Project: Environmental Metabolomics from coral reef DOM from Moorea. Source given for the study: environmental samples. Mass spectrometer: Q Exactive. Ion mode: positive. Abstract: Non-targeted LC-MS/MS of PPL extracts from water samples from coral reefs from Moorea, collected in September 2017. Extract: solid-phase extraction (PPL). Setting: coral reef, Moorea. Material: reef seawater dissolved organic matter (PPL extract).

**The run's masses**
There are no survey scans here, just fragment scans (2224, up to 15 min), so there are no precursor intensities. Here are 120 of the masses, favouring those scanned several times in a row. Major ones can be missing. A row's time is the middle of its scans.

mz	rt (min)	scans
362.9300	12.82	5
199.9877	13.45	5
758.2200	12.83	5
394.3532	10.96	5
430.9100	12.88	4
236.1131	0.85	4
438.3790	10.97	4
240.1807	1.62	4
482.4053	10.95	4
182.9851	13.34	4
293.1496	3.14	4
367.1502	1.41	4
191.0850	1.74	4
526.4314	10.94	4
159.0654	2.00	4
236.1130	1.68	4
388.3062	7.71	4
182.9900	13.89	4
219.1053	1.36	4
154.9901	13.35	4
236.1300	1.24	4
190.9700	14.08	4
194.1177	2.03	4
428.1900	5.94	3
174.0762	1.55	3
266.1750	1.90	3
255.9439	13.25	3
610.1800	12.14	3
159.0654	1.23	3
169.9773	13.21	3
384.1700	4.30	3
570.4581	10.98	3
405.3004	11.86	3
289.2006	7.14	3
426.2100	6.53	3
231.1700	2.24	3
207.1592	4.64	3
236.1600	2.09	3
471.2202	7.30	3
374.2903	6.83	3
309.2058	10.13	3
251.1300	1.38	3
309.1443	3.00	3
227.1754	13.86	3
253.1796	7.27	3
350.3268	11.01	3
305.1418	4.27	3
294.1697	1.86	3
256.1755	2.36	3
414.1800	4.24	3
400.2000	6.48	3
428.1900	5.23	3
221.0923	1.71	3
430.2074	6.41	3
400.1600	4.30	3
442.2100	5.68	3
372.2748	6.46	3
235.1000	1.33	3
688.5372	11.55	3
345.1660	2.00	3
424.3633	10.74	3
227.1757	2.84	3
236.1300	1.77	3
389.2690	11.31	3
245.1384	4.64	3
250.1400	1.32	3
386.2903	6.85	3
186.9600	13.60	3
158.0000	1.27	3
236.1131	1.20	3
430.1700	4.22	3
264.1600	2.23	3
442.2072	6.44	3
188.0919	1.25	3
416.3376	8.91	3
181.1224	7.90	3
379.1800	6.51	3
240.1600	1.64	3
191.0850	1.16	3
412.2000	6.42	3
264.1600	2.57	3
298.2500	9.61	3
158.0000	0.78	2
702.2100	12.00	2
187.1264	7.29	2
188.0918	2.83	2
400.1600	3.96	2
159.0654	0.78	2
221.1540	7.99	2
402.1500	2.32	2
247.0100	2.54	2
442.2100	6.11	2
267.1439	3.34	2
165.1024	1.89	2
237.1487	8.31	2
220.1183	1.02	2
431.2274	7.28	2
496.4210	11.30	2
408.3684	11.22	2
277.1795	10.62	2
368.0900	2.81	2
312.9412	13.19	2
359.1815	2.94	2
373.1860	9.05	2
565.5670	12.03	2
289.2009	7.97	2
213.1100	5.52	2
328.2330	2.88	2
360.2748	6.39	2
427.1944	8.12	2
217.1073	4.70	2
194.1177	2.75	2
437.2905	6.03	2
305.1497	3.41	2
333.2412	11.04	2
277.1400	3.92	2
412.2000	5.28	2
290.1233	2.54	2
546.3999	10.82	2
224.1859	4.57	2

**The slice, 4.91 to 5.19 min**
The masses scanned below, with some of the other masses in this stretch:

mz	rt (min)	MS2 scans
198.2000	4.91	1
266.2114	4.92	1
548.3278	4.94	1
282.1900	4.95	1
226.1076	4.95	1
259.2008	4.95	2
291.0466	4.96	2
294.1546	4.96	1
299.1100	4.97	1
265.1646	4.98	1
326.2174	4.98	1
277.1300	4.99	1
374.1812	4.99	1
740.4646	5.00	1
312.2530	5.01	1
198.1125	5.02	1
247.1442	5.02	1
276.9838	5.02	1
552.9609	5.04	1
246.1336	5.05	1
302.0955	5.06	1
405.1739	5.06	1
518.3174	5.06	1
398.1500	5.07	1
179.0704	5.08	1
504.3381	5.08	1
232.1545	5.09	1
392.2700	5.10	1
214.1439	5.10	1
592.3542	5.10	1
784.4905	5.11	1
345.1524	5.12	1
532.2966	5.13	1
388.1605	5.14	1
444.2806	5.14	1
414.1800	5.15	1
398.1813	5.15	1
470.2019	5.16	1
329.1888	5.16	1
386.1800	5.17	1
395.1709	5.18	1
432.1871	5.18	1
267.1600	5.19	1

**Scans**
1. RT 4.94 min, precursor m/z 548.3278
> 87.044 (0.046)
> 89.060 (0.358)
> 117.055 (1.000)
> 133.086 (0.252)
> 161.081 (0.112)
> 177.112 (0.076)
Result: Likely COC(=O)COCCOCCOCCOCCOCCOCCOCCOCCOCCOCCO (C23H46O13, [M+NH4]+). (p = 0.73). Class: Carboxylic acids and derivatives.
Peak assignments:
177.112 = C8H17O4+ from *CCOCCOCCOCCO
161.081 = C7H13O4+
133.086 = C6H13O3+ from *CCOCCOCCO
117.055 = C5H9O3+
89.060 = C4H9O2+ from *CCOCCO
87.044 = C4H7O2+
Chance of each structure for C23H46O13 [M+NH4]+:
0.73 COC(=O)COCCOCCOCCOCCOCCOCCOCCOCCOCCOCCO
0.04 O=C(O)CCOCCOCCOCCOCCOCCOCCOCCOCCOCCOCCO
0.23 none of these

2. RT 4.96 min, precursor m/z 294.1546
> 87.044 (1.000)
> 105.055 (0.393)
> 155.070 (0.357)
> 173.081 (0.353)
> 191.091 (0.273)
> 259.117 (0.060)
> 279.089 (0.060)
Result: [M+NH4]+ of C12H20O7; best candidate, uncertain: 3R-[3R-(3R-Hydroxybutyryloxy)-butyryloxy)buteric acid, CC(O)CC(=O)OC(C)CC(=O)OC(C)CC(=O)O. (p = 0.70).
Peak assignments:
259.117 = C12H19O6+ loss of H2O + NH3
191.091 = C8H15O5+
173.081 = C8H13O4+
155.070 = C8H11O3+
105.055 = C4H9O3+
87.044 = C4H7O2+
Chance of each structure for C12H20O7 [M+NH4]+:
0.70 3R-[3R-(3R-Hydroxybutyryloxy)-butyryloxy)buteric acid, CC(O)CC(=O)OC(C)CC(=O)OC(C)CC(=O)O
0.30 none of these

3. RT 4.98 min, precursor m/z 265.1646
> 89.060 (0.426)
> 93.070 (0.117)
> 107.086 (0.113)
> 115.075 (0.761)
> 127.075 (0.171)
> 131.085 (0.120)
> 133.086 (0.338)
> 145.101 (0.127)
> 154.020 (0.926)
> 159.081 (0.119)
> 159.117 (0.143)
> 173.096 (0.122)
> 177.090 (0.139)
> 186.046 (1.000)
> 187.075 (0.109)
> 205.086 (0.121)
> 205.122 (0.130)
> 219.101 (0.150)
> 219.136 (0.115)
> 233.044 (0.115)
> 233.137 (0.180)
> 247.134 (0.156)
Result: Tentative composition C12H25O6+. A better scan would help confirm this.

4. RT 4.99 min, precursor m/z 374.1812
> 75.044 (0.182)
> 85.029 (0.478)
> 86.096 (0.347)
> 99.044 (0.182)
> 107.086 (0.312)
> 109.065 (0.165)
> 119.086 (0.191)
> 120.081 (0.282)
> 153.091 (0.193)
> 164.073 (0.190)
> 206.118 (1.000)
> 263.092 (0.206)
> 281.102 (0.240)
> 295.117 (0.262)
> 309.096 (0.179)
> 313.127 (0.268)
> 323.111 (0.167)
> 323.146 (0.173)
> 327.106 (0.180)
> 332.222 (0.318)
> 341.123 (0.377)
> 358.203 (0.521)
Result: Tentative composition C17H28NO8+. (p = 0.64).
Peak assignments:
295.117 = C15H19O6+
281.102 = C14H17O6+
263.092 = C14H15O5+
206.118 = C12H16NO2+
153.091 = C9H13O2+
120.081 = C8H10N+
119.086 = C9H11+
109.065 = C7H9O+
107.086 = C8H11+
99.044 = C5H7O2+
86.096 = C5H12N+
85.029 = C4H5O2+
75.044 = C3H7O2+

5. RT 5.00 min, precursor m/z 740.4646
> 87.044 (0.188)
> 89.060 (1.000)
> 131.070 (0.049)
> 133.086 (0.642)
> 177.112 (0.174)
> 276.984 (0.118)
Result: Likely HO-PEG16-OH, OCCOCCOCCOCCOCCOCCOCCOCCOCCOCCOCCOCCOCCOCCOCCOCCO (C32H66O17, [M+NH4]+). (p = 0.83). Class: Organooxygen compounds.
Peak assignments:
177.112 = C8H17O4+ from *CCOCCOCCOCCO
133.086 = C6H13O3+ from *CCOCCOCCO
131.070 = C6H11O3+
89.060 = C4H9O2+ from *CCOCCO
87.044 = C4H7O2+
Chance of each structure for C32H66O17 [M+NH4]+:
0.83 HO-PEG16-OH, OCCOCCOCCOCCOCCOCCOCCOCCOCCOCCOCCOCCOCCOCCOCCOCCO
0.17 none of these

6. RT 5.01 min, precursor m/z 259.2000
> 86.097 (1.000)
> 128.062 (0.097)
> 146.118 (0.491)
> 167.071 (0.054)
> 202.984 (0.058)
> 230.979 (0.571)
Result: By mass alone: 146.118 C7H16NO2+, 86.097 C5H12N+. Possible markers: 86.097 (leucine or isoleucine immonium).

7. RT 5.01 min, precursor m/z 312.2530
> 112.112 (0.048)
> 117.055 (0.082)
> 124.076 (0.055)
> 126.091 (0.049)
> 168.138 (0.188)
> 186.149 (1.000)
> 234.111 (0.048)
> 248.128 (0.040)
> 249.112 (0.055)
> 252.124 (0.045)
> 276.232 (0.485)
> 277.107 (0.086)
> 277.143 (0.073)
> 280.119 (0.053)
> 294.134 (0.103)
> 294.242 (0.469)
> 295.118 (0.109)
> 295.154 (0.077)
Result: Likely formula C18H33NO3 ([M+H]+, ion C18H34NO3+). (p = 0.76).
Peak assignments:
294.242 = C18H32NO2+ loss of H2O
276.232 = C18H30NO+ loss of 2 H2O
186.149 = C10H20NO2+
168.138 = C10H18NO+
126.091 = C7H12NO+
124.076 = C7H10NO+
117.055 = C5H9O3+
112.112 = C7H14N+

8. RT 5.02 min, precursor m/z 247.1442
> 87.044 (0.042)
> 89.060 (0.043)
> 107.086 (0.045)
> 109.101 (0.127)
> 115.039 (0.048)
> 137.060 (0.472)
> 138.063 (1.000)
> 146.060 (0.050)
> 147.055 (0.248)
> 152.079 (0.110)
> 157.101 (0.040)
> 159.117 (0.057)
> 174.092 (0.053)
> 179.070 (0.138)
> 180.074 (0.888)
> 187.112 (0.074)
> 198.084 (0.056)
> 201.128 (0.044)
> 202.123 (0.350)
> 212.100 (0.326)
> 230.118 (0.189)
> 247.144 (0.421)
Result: Tentative composition C14H19N2O2+. Much of the strong signal is not assigned to this ion.

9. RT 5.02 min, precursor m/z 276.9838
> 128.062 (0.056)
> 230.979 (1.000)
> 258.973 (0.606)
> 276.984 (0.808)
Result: Reads as inorganic or metal-containing ion. (p = 0.80)

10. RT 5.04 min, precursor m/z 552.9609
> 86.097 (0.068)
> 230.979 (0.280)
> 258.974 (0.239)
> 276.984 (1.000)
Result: Reads as inorganic or metal-containing ion. (p = 0.80)

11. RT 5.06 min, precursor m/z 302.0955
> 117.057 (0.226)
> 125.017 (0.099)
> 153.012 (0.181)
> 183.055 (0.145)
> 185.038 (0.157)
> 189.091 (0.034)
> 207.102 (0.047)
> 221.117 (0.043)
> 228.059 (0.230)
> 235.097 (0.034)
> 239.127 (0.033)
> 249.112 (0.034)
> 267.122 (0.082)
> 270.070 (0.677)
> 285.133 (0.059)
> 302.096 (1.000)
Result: Likely formula C15H15N3O2S ([M+H]+, ion C15H16N3O2S+). A better scan would help confirm this. (p = 0.88).
Peak assignments:
302.096 = C15H16N3O2S+ precursor
270.070 = C14H12N3OS+ loss of CH4O
228.059 = C12H10N3S+ loss of C3H6O2
189.091 = C12H13O2+
185.038 = C7H9N2O2S+
183.055 = C11H7N2O+
153.012 = C6H5N2OS+
125.017 = C5H5N2S+
117.057 = C8H7N+•

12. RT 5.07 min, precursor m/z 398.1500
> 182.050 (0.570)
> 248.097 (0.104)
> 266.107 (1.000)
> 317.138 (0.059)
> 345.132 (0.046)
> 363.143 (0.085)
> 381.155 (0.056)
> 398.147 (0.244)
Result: Tentatively 2-Methylthioribosyl-trans-zeatin, CSc1nc(NCC=C(C)CO)c2ncn(C3OC(CO)C(O)C3O)c2n1 or a related isomer (C16H23N5O5S, [M+H]+). (p = 0.51).
Peak assignments:
398.147 = C16H24N5O5S+ precursor
266.107 = C11H16N5OS+
248.097 = C11H14N5S+
182.050 = C6H8N5S+
Chance of each structure for C16H23N5O5S [M+H]+:
0.27 2-Methylthioribosyl-trans-zeatin, CSc1nc(NCC=C(C)CO)c2ncn(C3OC(CO)C(O)C3O)c2n1
0.73 none of these

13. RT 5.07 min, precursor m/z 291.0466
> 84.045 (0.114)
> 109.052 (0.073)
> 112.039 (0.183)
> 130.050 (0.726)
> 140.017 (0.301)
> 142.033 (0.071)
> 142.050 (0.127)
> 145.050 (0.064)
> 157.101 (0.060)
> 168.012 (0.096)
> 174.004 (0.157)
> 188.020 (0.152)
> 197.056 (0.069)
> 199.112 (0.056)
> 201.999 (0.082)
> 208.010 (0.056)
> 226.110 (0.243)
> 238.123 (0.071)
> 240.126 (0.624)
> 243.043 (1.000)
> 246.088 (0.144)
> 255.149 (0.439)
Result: Tentative composition C10H15N2O4S2+. A better scan would help confirm this. (p = 0.85).
Peak assignments:
243.043 = C9H11N2O4S+ loss of CH4S
208.010 = C6H10NO3S2+ loss of C4H5NO
201.999 = C7H8NO2S2+ loss of C3H7NO2
197.056 = C8H9N2O4+ loss of C2H6S2
188.020 = C7H10NOS2+
174.004 = C6H8NOS2+
168.012 = C7H6NO2S+
145.050 = C6H9O4+
142.050 = C6H8NO3+
142.033 = C6H8NOS+
140.017 = C6H6NOS+
130.050 = C5H8NO3+
112.039 = C5H6NO2+
84.045 = C4H6NO+

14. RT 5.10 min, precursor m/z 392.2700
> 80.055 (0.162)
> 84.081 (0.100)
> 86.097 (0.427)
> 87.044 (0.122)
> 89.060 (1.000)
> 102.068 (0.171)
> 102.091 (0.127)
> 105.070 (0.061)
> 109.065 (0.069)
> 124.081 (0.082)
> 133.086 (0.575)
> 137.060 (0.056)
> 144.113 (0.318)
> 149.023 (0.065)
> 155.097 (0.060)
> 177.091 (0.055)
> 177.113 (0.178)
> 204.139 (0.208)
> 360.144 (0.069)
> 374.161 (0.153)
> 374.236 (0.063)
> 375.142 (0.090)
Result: By mass alone: 144.113 C6H14N3O+, 133.086 C6H13O3+, 109.065 C7H9O+, 105.070 C8H9+, 102.091 C5H12NO+, 89.060 C4H9O2+, 87.044 C4H7O2+, 86.097 C5H12N+, 84.081 C5H10N+. Possible markers: 133.086 (polyethylene glycol unit), 89.060 (polyethylene glycol unit), 86.097 (leucine or isoleucine immonium).

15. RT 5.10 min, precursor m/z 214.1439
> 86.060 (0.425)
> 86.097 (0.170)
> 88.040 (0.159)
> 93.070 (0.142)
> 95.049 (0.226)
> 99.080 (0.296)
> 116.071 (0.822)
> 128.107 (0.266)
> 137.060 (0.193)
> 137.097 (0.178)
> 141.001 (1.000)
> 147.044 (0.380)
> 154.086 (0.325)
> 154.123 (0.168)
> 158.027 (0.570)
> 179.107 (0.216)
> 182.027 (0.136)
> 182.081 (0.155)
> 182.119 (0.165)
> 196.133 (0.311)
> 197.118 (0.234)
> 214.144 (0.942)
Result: Likely formula C11H19NO3 ([M+H]+, ion C11H20NO3+). (p = 0.86).
Peak assignments:
214.144 = C11H20NO3+ precursor
197.118 = C11H17O3+ loss of NH3
196.133 = C11H18NO2+ loss of H2O
182.119 = C10H16NO2+ loss of CH4O
179.107 = C11H15O2+ loss of H2O + NH3
154.123 = C9H16NO+ loss of C2H4O2
154.086 = C8H12NO2+ loss of C3H8O
137.097 = C9H13O+ loss of C2H7NO2
137.060 = C8H9O2+
128.107 = C7H14NO+ loss of C4H6O2
116.071 = C5H10NO2+ loss of C6H10O
99.080 = C6H11O+
95.049 = C6H7O+
93.070 = C7H9+
88.040 = C3H6NO2+
86.097 = C5H12N+
86.060 = C4H8NO+

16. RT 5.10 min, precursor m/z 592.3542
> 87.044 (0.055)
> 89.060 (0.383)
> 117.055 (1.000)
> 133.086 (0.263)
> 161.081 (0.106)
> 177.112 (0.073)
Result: Likely COC(=O)COCCOCCOCCOCCOCCOCCOCCOCCOCCOCCOCCO (C25H50O14, [M+NH4]+). (p = 0.74).
Peak assignments:
177.112 = C8H17O4+ from *CCOCCOCCOCCO
161.081 = C7H13O4+
133.086 = C6H13O3+ from *CCOCCOCCO
117.055 = C5H9O3+
89.060 = C4H9O2+ from *CCOCCO
87.044 = C4H7O2+
Chance of each structure for C25H50O14 [M+NH4]+:
0.74 COC(=O)COCCOCCOCCOCCOCCOCCOCCOCCOCCOCCOCCO
0.26 none of these

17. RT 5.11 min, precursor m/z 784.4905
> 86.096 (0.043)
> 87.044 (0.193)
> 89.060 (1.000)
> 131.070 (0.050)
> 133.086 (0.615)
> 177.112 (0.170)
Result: Likely HO-PEG17-OH, OCCOCCOCCOCCOCCOCCOCCOCCOCCOCCOCCOCCOCCOCCOCCOCCOCCO (C34H70O18, [M+NH4]+). (p = 0.87). Class: Organooxygen compounds.
Peak assignments:
177.112 = C8H17O4+ from *CCOCCOCCOCCO
133.086 = C6H13O3+ from *CCOCCOCCO
131.070 = C6H11O3+
89.060 = C4H9O2+ from *CCOCCO
87.044 = C4H7O2+
Chance of each structure for C34H70O18 [M+NH4]+:
0.87 HO-PEG17-OH, OCCOCCOCCOCCOCCOCCOCCOCCOCCOCCOCCOCCOCCOCCOCCOCCOCCO
0.13 none of these

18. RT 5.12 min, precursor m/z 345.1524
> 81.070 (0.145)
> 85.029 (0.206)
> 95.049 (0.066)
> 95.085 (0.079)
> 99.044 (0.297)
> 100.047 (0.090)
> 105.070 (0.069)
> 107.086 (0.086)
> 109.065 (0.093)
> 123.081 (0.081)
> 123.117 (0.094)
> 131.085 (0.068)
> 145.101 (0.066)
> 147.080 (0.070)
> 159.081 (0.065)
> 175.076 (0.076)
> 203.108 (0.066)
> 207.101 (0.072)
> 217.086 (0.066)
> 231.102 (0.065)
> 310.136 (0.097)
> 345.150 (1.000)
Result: By mass alone: 145.101 C11H13+, 131.085 C10H11+, 123.117 C9H15+, 123.081 C8H11O+, 109.065 C7H9O+, 107.086 C8H11+, 105.070 C8H9+, 99.044 C5H7O2+, 95.085 C7H11+, 95.049 C6H7O+, 85.029 C4H5O2+, 81.070 C6H9+.

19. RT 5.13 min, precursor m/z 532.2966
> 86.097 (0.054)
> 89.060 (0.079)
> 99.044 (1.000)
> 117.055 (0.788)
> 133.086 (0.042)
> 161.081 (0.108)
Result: Tentatively O=C(O)CCOCCOCCOCCOCCOCCOCCOCCOCCOCCC(=O)O or a related isomer (C22H42O13, [M+NH4]+). (p = 0.51).
Peak assignments:
161.081 = C7H13O4+
133.086 = C6H13O3+
117.055 = C5H9O3+
99.044 = C5H7O2+
89.060 = C4H9O2+
Chance of each structure for C22H42O13 [M+NH4]+:
0.38 O=C(O)CCOCCOCCOCCOCCOCCOCCOCCOCCOCCC(=O)O
0.05 O=C(CCOCCC(=O)OCCOCCOCCOCCO)OCCOCCOCCOCCO (in silico)
0.57 none of these

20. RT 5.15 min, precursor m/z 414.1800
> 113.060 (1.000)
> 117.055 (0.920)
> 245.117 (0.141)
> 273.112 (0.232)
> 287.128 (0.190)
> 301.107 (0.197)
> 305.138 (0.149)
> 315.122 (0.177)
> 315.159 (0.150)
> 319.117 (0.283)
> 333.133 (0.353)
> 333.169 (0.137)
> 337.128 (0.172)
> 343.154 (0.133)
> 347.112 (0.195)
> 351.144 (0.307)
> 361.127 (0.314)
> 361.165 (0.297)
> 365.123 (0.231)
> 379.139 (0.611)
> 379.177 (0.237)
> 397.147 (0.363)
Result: Reads as metal adduct ion. (p = 0.67)

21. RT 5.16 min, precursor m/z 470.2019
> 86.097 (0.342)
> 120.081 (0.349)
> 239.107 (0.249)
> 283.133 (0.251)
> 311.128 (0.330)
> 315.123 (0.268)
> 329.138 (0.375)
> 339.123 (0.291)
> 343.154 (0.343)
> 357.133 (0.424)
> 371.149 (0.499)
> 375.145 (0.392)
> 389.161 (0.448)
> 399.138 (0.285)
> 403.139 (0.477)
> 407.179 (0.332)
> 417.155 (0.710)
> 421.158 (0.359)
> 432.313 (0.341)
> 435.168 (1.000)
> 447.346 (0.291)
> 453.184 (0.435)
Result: Composition C22H32NO10+; not identified further. (p = 0.99).
Peak assignments:
417.155 = C22H25O8+ loss of 2 H2O + NH3
407.179 = C17H29NO10+•
403.139 = C21H23O8+
375.145 = C20H23O7+
371.149 = C21H23O6+
357.133 = C20H21O6+
343.154 = C20H23O5+
339.123 = C20H19O5+
329.138 = C19H21O5+
311.128 = C19H19O4+
239.107 = C16H15O2+

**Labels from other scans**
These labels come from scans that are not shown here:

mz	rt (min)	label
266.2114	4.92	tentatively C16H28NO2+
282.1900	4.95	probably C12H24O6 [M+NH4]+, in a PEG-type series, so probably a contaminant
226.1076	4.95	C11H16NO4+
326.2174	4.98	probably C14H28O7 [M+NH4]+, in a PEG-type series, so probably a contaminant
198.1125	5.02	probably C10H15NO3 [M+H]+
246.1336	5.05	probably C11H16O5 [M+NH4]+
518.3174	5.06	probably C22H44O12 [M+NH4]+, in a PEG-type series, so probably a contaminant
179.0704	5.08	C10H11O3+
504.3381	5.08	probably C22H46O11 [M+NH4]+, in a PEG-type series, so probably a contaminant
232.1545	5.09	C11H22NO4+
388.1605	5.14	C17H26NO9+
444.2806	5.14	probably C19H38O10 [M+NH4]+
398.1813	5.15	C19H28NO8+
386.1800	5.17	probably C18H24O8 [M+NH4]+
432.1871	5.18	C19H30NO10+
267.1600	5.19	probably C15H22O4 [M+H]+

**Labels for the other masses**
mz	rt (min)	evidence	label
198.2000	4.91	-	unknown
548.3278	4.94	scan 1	likely COC(=O)COCCOCCOCCOCCOCCOCCOCCOCCOCCOCCO, C23H46O13 [M+NH4]+, usually a lab contaminant
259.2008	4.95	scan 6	unknown
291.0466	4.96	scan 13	tentatively C10H15N2O4S2+
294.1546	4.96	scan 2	tentatively 3R-[3R-(3R-Hydroxybutyryloxy)-butyryloxy)buteric acid, C12H20O7 [M+NH4]+
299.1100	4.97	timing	probably [M+Na]+ of the molecule that gives 294.1546 (C12H20O7)
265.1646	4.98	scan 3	tentatively C12H25O6+
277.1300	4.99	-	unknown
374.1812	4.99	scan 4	tentatively C17H28NO8+
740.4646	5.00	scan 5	likely HO-PEG16-OH, C32H66O17 [M+NH4]+, usually a lab contaminant
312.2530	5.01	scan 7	probably C18H33NO3 [M+H]+
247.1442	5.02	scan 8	tentatively C14H19N2O2+ (the spectrum may be mixed)
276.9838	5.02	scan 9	probably an inorganic or metal-containing ion
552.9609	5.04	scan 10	probably an inorganic or metal-containing ion
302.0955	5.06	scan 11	probably C15H15N3O2S [M+H]+
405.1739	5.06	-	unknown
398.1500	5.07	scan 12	tentatively 2-Methylthioribosyl-trans-zeatin or an isomer, C16H23N5O5S [M+H]+
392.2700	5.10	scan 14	unknown
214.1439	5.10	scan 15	probably C11H19NO3 [M+H]+
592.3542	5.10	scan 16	likely COC(=O)COCCOCCOCCOCCOCCOCCOCCOCCOCCOCCOCCO, C25H50O14 [M+NH4]+, usually a lab contaminant
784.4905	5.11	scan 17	likely HO-PEG17-OH, C34H70O18 [M+NH4]+, usually a lab contaminant
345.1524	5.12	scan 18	unknown
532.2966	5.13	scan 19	tentatively O=C(O)CCOCCOCCOCCOCCOCCOCCOCCOCCOCCC(=O)O or an isomer, C22H42O13 [M+NH4]+, usually a lab contaminant
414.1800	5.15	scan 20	probably a metal adduct ion
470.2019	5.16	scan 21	C22H32NO10+
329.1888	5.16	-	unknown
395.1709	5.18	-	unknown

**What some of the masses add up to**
- At 4.96 min, 2 masses probably come from one molecule, tentatively 3R-[3R-(3R-Hydroxybutyryloxy)-butyryloxy)buteric acid (C12H20O7): 294.1546 [M+NH4]+ and 299.1100 [M+Na]+.